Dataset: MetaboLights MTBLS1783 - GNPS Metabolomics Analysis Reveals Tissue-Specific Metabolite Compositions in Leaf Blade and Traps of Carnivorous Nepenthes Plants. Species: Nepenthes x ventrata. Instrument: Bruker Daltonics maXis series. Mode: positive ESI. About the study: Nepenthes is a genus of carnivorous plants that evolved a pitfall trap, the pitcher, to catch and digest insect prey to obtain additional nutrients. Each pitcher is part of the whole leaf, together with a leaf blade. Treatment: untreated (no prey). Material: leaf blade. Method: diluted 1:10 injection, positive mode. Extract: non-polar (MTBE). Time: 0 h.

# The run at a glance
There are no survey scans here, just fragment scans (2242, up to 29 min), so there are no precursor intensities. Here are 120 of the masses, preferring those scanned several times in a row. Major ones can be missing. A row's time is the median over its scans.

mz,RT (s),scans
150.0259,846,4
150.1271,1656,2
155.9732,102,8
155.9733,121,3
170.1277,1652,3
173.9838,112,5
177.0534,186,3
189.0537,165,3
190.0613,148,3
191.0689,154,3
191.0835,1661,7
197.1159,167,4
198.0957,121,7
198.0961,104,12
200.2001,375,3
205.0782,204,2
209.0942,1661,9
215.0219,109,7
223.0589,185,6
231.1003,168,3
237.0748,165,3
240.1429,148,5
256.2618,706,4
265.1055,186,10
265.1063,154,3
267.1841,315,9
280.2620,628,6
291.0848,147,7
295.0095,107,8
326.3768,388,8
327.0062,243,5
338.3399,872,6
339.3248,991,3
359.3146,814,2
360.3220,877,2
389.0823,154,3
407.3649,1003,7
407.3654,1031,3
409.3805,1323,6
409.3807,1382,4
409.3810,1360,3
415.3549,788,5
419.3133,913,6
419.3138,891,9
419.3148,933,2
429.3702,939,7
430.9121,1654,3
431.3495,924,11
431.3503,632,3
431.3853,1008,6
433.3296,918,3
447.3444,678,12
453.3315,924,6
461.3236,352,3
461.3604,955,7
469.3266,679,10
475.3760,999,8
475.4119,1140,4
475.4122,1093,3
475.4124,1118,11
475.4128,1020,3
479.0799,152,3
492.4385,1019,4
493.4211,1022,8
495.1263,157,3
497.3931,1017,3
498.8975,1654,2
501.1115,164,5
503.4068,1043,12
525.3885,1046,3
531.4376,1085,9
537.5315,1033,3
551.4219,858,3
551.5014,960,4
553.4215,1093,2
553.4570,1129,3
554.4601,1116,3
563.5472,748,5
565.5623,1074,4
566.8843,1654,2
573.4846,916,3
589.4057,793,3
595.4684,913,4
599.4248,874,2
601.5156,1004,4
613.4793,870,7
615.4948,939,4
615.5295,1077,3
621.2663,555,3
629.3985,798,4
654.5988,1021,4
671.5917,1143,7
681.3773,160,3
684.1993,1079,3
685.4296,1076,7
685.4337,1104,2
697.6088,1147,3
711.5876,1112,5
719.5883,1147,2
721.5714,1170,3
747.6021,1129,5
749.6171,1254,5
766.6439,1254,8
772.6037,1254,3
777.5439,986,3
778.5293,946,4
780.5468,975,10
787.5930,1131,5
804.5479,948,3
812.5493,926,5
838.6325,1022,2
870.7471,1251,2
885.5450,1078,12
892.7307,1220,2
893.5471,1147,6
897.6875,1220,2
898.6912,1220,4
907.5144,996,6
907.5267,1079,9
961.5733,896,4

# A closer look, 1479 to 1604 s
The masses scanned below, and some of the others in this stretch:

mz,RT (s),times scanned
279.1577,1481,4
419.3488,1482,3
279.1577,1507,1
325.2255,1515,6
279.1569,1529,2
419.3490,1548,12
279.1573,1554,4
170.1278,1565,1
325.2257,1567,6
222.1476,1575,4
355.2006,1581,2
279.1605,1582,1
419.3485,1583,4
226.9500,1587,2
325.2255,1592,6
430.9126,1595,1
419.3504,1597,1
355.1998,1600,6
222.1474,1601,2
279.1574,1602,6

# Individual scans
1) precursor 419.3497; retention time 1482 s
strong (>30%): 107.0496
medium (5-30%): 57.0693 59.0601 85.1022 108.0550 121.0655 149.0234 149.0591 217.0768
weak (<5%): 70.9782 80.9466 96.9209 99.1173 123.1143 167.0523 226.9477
Likely formula C27H46O3 ([M+H]+, ion C27H47O3+). Confidence 0.96.
Fragment ions: 149.0591 C9H9O2+; 121.0655 C8H9O+; 107.0496 C7H7O+; 99.1173 C7H15+; 57.0693 C4H9+
Ranked candidates for C27H46O3 [M+H]+: 34% octadecyl 3-(4-hydroxyphenyl)propanoate, CCCCCCCCCCCCCCCCCCOC(=O)CCc1ccc(O)cc1; 4% 3-(4-octadecoxyphenyl)propanoic acid, CCCCCCCCCCCCCCCCCCOc1ccc(CCC(=O)O)cc1; 62% none of these

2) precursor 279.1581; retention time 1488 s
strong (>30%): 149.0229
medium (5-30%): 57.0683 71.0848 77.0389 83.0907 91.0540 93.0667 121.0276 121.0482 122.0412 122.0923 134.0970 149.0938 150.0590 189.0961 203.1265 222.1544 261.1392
Likely formula C16H22O4 ([M+H]+, ion C16H23O4+). Confidence 0.90.
Fragment ions: 149.0229 C8H5O3+; 121.0276 C7H5O2+; 91.0540 C7H7+; 77.0389 C6H5+; 71.0848 C5H11+
Ranked candidates for C16H22O4 [M+H]+: 11% Octyl hydrogen phthalate, CCCCCCCCOC(=O)c1ccccc1C(=O)O; 7% Diisobutyl phthalate, CC(C)COC(=O)c1ccccc1C(=O)OCC(C)C; 6% Dibutyl phthalate, CCCCOC(=O)c1ccccc1C(=O)OCCCC; 76% none of these

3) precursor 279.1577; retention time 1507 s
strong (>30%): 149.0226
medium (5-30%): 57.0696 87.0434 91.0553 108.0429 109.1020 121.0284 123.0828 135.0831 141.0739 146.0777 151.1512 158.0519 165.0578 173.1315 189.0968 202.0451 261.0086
Likely formula C16H22O4 ([M+H]+, ion C16H23O4+). Confidence 0.90. Class: Benzene and substituted derivatives.
Fragment ions: 173.1315 C13H17+; 149.0226 C8H5O3+; 121.0284 C7H5O2+; 109.1020 C8H13+; 87.0434 C4H7O2+; 57.0696 C4H9+
Ranked candidates for C16H22O4 [M+H]+: 26% Dibutyl phthalate, CCCCOC(=O)c1ccccc1C(=O)OCCCC; 13% O=C1CCC2(CC1)OOC1(O2)C2CC3CC(C2)CC1C3; 11% Diisobutyl phthalate, CC(C)COC(=O)c1ccccc1C(=O)OCC(C)C; 5% Butyl isobutyl phthalate, CCCCOC(=O)c1ccccc1C(=O)OCC(C)C; 3% Octyl hydrogen phthalate, CCCCCCCCOC(=O)c1ccccc1C(=O)O; 42% none of these

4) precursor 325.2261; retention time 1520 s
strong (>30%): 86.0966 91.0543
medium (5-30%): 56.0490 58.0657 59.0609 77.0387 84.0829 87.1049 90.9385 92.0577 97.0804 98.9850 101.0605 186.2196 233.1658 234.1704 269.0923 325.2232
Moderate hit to Denatonium, c1(C[N+](CC)(CC)CC(=O)Nc2c(C)cccc2C)ccccc1; C21H29N2O as [M]+. The formula is firmer than the structure.
Fragment ions: 233.1658 C14H21N2O+; 91.0543 C7H7+; 86.0966 C5H12N+; 58.0657 C3H8N+; 56.0490 C3H6N+

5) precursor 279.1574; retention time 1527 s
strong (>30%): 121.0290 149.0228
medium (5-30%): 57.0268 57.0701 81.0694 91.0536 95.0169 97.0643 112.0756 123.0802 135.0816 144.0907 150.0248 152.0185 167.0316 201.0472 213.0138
Likely formula C16H22O4 ([M+H]+, ion C16H23O4+). Confidence 0.93.
Fragment ions: 149.0228 C8H5O3+; 123.0802 C8H11O+; 121.0290 C7H5O2+; 97.0643 C6H9O+; 91.0536 C7H7+; 81.0694 C6H9+; 57.0701 C4H9+
Ranked candidates for C16H22O4 [M+H]+: 19% Diisobutyl phthalate, CC(C)COC(=O)c1ccccc1C(=O)OCC(C)C; 5% Dibutyl phthalate, CCCCOC(=O)c1ccccc1C(=O)OCCCC; 3% Octyl hydrogen phthalate, CCCCCCCCOC(=O)c1ccccc1C(=O)O; 73% none of these

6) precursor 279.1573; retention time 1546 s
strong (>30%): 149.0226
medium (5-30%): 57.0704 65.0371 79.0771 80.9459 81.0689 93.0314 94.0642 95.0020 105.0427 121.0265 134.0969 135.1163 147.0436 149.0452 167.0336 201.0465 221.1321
Likely formula C16H22O4 ([M+H]+, ion C16H23O4+). Confidence 0.94.
Fragment ions: 167.0336 C8H7O4+; 149.0226 C8H5O3+; 147.0436 C9H7O2+; 135.1163 C10H15+; 81.0689 C6H9+; 57.0704 C4H9+
Ranked candidates for C16H22O4 [M+H]+: 8% Octyl hydrogen phthalate, CCCCCCCCOC(=O)c1ccccc1C(=O)O; 8% Diisobutyl phthalate, CC(C)COC(=O)c1ccccc1C(=O)OCC(C)C; 4% O=C1CCC2(CC1)OOC1(O2)C2CC3CC(C2)CC1C3; 80% none of these

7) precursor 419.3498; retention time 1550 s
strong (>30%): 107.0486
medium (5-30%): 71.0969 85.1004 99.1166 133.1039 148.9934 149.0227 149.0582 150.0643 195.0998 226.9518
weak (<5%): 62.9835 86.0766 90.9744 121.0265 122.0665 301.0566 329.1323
Composition C27H47O3+; not identified further. Confidence 0.93.
Fragment ions: 107.0486 C7H7O+; 99.1166 C7H15+; 85.1004 C6H13+
Ranked candidates for C27H46O3 [M+H]+: 16% octadecyl 3-(4-hydroxyphenyl)propanoate, CCCCCCCCCCCCCCCCCCOC(=O)CCc1ccc(O)cc1; 4% 3-(4-hydroxyphenyl)propyl octadecanoate, CCCCCCCCCCCCCCCCCC(=O)OCCCc1ccc(O)cc1; 80% none of these

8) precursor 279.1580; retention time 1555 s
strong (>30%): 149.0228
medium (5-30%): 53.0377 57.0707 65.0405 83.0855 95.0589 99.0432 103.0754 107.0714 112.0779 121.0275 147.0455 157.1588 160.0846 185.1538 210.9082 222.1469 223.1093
Likely formula C16H22O4 ([M+H]+, ion C16H23O4+). Confidence 0.90.
Fragment ions: 149.0228 C8H5O3+; 121.0275 C7H5O2+; 103.0754 C5H11O2+; 99.0432 C5H7O2+; 83.0855 C6H11+; 57.0707 C4H9+; 53.0377 C4H5+
Ranked candidates for C16H22O4 [M+H]+: 26% Dibutyl phthalate, CCCCOC(=O)c1ccccc1C(=O)OCCCC; 20% O=C1CCC2(CC1)OOC1(O2)C2CC3CC(C2)CC1C3; 17% Diisobutyl phthalate, CC(C)COC(=O)c1ccccc1C(=O)OCC(C)C; 3% Butyl isobutyl phthalate, CCCCOC(=O)c1ccccc1C(=O)OCC(C)C; 3% 2-Methyl butyl propyl phthalate, CCCOC(=O)c1ccccc1C(=O)OCC(C)CC; 31% none of these

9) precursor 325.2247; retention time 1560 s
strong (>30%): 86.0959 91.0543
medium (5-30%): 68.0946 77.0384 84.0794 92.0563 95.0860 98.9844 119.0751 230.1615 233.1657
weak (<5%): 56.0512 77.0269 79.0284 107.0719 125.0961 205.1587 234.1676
Denatonium, CC[N+](CC)(CC(=O)Nc1c(C)cccc1C)Cc1ccccc1 or a close isomer (C21H29N2O, [M]+). Confidence 0.91.
Fragment ions: 233.1657 C14H21N2O+; 205.1587 C14H21O+; 125.0961 C8H13O+; 95.0860 C7H11+; 91.0543 C7H7+; 86.0959 C5H12N+; 79.0284 C4H3N2+; 77.0384 C6H5+
Ranked candidates for C21H29N2O [M]+: 43% Denatonium, CC[N+](CC)(CC(=O)Nc1c(C)cccc1C)Cc1ccccc1; 57% none of these

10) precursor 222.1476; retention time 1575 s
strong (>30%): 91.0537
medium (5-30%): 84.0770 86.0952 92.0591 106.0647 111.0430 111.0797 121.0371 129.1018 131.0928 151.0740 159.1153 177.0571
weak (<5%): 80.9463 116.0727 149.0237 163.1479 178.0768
Composition C13H20NO2+; not identified further. Confidence 0.99.
Fragment ions: 163.1479 C12H19+; 111.0797 C7H11O+; 111.0430 C6H7O2+; 106.0647 C7H8N+; 91.0537 C7H7+

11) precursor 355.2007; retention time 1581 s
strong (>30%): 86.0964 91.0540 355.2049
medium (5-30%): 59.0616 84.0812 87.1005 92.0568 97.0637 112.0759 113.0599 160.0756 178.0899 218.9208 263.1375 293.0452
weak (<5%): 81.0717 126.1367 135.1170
Low-mass fragments fit 113.0599 C6H9O2+, 112.0759 C6H10NO+, 91.0540 C7H7+, 86.0964 C5H12N+, 84.0812 C5H10N+.

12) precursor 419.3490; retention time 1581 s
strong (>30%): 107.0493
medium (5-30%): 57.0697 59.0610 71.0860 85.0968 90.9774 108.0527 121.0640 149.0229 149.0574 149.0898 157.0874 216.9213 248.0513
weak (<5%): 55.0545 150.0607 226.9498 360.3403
Tentatively octadecyl 3-(4-hydroxyphenyl)propanoate, CCCCCCCCCCCCCCCCCCOC(=O)CCc1ccc(O)cc1 or a related isomer (C27H46O3, [M+H]+). A better scan would help confirm this. Confidence 0.68.
Fragment ions: 121.0640 C8H9O+; 107.0493 C7H7O+; 71.0860 C5H11+; 57.0697 C4H9+; 55.0545 C4H7+

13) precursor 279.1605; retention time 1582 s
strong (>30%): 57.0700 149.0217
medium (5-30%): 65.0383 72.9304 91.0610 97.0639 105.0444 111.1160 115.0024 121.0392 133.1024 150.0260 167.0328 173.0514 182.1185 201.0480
Low-mass fragments fit 115.0024 C4H3O4+, 111.1160 C8H15+, 105.0444 C6H5N2+, 65.0383 C5H5+, 57.0700 C4H9+.

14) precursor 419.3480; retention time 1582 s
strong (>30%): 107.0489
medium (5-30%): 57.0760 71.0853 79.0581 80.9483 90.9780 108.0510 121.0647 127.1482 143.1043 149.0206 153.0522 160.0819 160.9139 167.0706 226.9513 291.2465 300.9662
Tentative composition C27H47O3+. A better scan would help confirm this. Confidence 0.82.
Fragment ions: 167.0706 C9H11O3+; 127.1482 C9H19+; 121.0647 C8H9O+; 107.0489 C7H7O+; 71.0853 C5H11+

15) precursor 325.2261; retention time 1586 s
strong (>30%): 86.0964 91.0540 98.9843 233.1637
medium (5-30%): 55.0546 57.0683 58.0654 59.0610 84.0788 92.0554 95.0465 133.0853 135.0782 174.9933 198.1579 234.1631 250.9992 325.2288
Likely Denatonium, CC[N+](CC)(CC(=O)Nc1c(C)cccc1C)Cc1ccccc1 (C21H29N2O, [M]+). Confidence 0.87.
Fragment ions: 325.2288 C21H29N2O+ precursor; 233.1637 C14H21N2O+; 91.0540 C7H7+ benzyl/tropylium; 86.0964 C5H12N+; 59.0610 C2H7N2+; 58.0654 C3H8N+; 55.0546 C4H7+
Ranked candidates for C21H29N2O [M]+: 87% Denatonium, CC[N+](CC)(CC(=O)Nc1c(C)cccc1C)Cc1ccccc1; 13% none of these

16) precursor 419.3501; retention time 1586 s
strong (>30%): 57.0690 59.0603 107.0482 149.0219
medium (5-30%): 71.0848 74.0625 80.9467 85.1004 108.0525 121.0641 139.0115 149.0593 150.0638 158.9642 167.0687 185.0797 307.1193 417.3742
Likely formula C27H46O3 ([M+H]+, ion C27H47O3+). A better scan would help confirm this. Confidence 0.92.
Fragment ions: 149.0593 C9H9O2+; 121.0641 C8H9O+; 107.0482 C7H7O+; 85.1004 C6H13+; 71.0848 C5H11+; 57.0690 C4H9+
Ranked candidates for C27H46O3 [M+H]+: 26% octadecyl 3-(4-hydroxyphenyl)propanoate, CCCCCCCCCCCCCCCCCCOC(=O)CCc1ccc(O)cc1; 74% none of these

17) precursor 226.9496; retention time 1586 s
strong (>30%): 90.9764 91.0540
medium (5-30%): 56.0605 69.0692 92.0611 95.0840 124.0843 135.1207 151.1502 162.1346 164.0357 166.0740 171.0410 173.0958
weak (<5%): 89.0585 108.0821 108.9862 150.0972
No confident match or formula.

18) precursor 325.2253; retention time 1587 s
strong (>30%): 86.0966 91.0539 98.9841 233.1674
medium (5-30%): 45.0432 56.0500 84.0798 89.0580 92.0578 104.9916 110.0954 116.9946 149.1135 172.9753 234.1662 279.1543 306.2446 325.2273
Likely Denatonium, CC[N+](CC)(CC(=O)Nc1c(C)cccc1C)Cc1ccccc1 (C21H29N2O, [M]+). Confidence 0.84. Class: Carboxylic acids and derivatives. A better scan would help confirm this.
Fragment ions: 325.2273 C21H29N2O+ precursor; 110.0954 C7H12N+; 91.0539 C7H7+ benzyl/tropylium; 86.0966 C5H12N+; 84.0798 C5H10N+; 56.0500 C3H6N+
Ranked candidates for C21H29N2O [M]+: 84% Denatonium, CC[N+](CC)(CC(=O)Nc1c(C)cccc1C)Cc1ccccc1; 16% none of these

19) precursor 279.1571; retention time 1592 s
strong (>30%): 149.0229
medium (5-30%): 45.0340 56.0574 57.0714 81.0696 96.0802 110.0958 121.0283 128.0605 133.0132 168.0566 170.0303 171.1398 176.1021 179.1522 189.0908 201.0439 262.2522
Likely formula C16H22O4 ([M+H]+, ion C16H23O4+). Confidence 0.89.
Fragment ions: 189.0908 C12H13O2+; 149.0229 C8H5O3+; 121.0283 C7H5O2+; 81.0696 C6H9+; 45.0340 C2H5O+
Ranked candidates for C16H22O4 [M+H]+: 39% Dibutyl phthalate, CCCCOC(=O)c1ccccc1C(=O)OCCCC; 8% Diisobutyl phthalate, CC(C)COC(=O)c1ccccc1C(=O)OCC(C)C; 7% O=C1CCC2(CC1)OOC1(O2)C2CC3CC(C2)CC1C3; 4% Butyl isobutyl phthalate, CCCCOC(=O)c1ccccc1C(=O)OCC(C)C; 42% none of these

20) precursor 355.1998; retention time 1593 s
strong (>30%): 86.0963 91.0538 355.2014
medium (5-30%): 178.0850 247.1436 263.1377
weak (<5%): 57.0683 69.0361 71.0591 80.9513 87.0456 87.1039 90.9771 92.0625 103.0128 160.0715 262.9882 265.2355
Formula candidates: C21H27N2O3+, score 0.80. The first would be C21H26N2O3 as [M+H]+. If C21H27N2O3+: peaks explained: 263.1377 C14H19N2O3+, 247.1436 C14H19N2O2+, 91.0538 C7H7+, 86.0963 C5H12N+.

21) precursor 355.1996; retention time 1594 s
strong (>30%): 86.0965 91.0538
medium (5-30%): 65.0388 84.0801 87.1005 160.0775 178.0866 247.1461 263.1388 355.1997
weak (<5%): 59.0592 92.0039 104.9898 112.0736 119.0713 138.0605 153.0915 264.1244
Formula candidates: C21H27N2O3+, score 0.83. The first would be C21H26N2O3 as [M+H]+. If C21H27N2O3+: fragments: 263.1388 C14H19N2O3+, 178.0866 C10H12NO2+, 91.0538 C7H7+, 86.0965 C5H12N+, 84.0801 C5H10N+, 65.0388 C5H5+.

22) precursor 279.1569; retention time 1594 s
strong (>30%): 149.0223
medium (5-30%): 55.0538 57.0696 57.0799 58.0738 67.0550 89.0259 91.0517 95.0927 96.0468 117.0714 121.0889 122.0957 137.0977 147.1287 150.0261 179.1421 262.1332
Likely formula C16H22O4 ([M+H]+, ion C16H23O4+). Confidence 0.84.
Fragment ions: 179.1421 C12H19O+; 149.0223 C8H5O3+; 67.0550 C5H7+; 57.0696 C4H9+; 55.0538 C4H7+
Ranked candidates for C16H22O4 [M+H]+: 35% Dibutyl phthalate, CCCCOC(=O)c1ccccc1C(=O)OCCCC; 9% Diisobutyl phthalate, CC(C)COC(=O)c1ccccc1C(=O)OCC(C)C; 4% Octyl hydrogen phthalate, CCCCCCCCOC(=O)c1ccccc1C(=O)O; 4% Butyl isobutyl phthalate, CCCCOC(=O)c1ccccc1C(=O)OCC(C)C; 48% none of these

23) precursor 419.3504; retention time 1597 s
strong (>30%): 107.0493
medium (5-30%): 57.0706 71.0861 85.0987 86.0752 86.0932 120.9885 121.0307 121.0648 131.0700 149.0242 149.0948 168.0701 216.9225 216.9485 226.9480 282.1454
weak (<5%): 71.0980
Likely formula C27H46O3 ([M+H]+, ion C27H47O3+). A better scan would help confirm this. Confidence 0.92.
Fragment ions: 131.0700 C6H11O3+; 121.0648 C8H9O+; 107.0493 C7H7O+; 71.0861 C5H11+; 57.0706 C4H9+
Ranked candidates for C27H46O3 [M+H]+: 30% octadecyl 3-(4-hydroxyphenyl)propanoate, CCCCCCCCCCCCCCCCCCOC(=O)CCc1ccc(O)cc1; 3% 3-(4-octadecoxyphenyl)propanoic acid, CCCCCCCCCCCCCCCCCCOc1ccc(CCC(=O)O)cc1; 67% none of these

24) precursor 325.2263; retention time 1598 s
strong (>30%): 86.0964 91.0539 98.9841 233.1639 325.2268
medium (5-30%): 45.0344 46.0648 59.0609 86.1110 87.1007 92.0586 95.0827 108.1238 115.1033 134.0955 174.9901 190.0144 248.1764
Likely Denatonium, CC[N+](CC)(CC(=O)Nc1c(C)cccc1C)Cc1ccccc1 (C21H29N2O, [M]+). Confidence 0.86. Class: Carboxylic acids and derivatives.
Fragment ions: 325.2268 C21H29N2O+ precursor; 233.1639 C14H21N2O+; 134.0955 C9H12N+; 91.0539 C7H7+ benzyl/tropylium; 86.0964 C5H12N+; 59.0609 C2H7N2+; 46.0648 C2H8N+; 45.0344 C2H5O+
Ranked candidates for C21H29N2O [M]+: 86% Denatonium, CC[N+](CC)(CC(=O)Nc1c(C)cccc1C)Cc1ccccc1; 14% none of these

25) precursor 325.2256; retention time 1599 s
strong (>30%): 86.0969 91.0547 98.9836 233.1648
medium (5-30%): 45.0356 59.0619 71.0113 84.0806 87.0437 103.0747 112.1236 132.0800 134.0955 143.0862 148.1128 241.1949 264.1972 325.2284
Likely Denatonium, CC[N+](CC)(CC(=O)Nc1c(C)cccc1C)Cc1ccccc1 (C21H29N2O, [M]+). Confidence 0.85. Class: Carboxylic acids and derivatives.
Fragment ions: 325.2284 C21H29N2O+ precursor; 241.1949 C18H25+; 233.1648 C14H21N2O+; 148.1128 C10H14N+; 143.0862 C11H11+; 134.0955 C9H12N+; 132.0800 C9H10N+; 91.0547 C7H7+ benzyl/tropylium; 86.0969 C5H12N+; 84.0806 C5H10N+
Ranked candidates for C21H29N2O [M]+: 85% Denatonium, CC[N+](CC)(CC(=O)Nc1c(C)cccc1C)Cc1ccccc1; 15% none of these

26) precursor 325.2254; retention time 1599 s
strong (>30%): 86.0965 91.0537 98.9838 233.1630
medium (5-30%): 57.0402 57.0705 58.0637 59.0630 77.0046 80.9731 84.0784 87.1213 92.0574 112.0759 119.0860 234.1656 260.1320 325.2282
Likely Denatonium, CC[N+](CC)(CC(=O)Nc1c(C)cccc1C)Cc1ccccc1 (C21H29N2O, [M]+). A better scan would help confirm this. Confidence 0.84.
Fragment ions: 325.2282 C21H29N2O+ precursor; 119.0860 C9H11+; 112.0759 C6H10NO+; 91.0537 C7H7+ benzyl/tropylium; 86.0965 C5H12N+; 57.0705 C4H9+
Ranked candidates for C21H29N2O [M]+: 84% Denatonium, CC[N+](CC)(CC(=O)Nc1c(C)cccc1C)Cc1ccccc1; 16% none of these

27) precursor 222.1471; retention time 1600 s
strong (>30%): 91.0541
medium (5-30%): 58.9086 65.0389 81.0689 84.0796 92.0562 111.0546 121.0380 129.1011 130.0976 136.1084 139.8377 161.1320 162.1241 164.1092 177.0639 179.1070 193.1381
Composition C13H20NO2+; not identified further. Confidence 0.97.
Fragment ions: 179.1070 C11H15O2+; 161.1320 C12H17+; 91.0541 C7H7+; 81.0689 C6H9+; 65.0389 C5H5+

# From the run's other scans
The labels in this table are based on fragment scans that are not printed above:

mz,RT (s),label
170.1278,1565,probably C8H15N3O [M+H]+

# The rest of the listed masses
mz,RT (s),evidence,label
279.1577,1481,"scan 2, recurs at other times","probably C16H22O4 [M+H]+ (perhaps background, or a peak's tail)"
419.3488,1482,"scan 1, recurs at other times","probably C27H46O3 [M+H]+ (perhaps background, or a peak's tail)"
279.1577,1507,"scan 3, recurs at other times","probably C16H22O4 [M+H]+ (perhaps background, or a peak's tail)"
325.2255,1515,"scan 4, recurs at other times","tentatively Denatonium or an isomer, C21H29N2O [M]+, usually a lab contaminant (perhaps background, or a peak's tail)"
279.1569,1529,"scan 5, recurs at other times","probably C16H22O4 [M+H]+ (perhaps background, or a peak's tail)"
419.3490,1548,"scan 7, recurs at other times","C27H47O3+ (perhaps background, or a peak's tail)"
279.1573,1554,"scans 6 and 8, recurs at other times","probably C16H22O4 [M+H]+ (perhaps background, or a peak's tail)"
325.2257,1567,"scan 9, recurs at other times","Denatonium or an isomer, C21H29N2O [M]+, usually a lab contaminant (perhaps background, or a peak's tail)"
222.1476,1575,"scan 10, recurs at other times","C13H20NO2+ (perhaps background, or a peak's tail)"
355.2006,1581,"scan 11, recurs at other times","unassigned (perhaps background, or a peak's tail)"
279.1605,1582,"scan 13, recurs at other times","unassigned (perhaps background, or a peak's tail)"
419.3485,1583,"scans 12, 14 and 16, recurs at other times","tentatively octadecyl 3-(4-hydroxyphenyl)propanoate or an isomer, C27H46O3 [M+H]+, usually a lab contaminant (perhaps background, or a peak's tail)"
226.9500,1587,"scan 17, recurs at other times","unassigned (perhaps background, or a peak's tail)"
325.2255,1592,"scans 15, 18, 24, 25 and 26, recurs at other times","likely Denatonium, C21H29N2O [M]+, usually a lab contaminant (perhaps background, or a peak's tail)"
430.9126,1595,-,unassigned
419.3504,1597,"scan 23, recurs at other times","probably C27H46O3 [M+H]+ (perhaps background, or a peak's tail)"
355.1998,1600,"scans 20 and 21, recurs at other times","unassigned (perhaps background, or a peak's tail)"
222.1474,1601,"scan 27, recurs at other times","C13H20NO2+ (perhaps background, or a peak's tail)"
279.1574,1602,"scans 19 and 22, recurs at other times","probably C16H22O4 [M+H]+ (perhaps background, or a peak's tail)"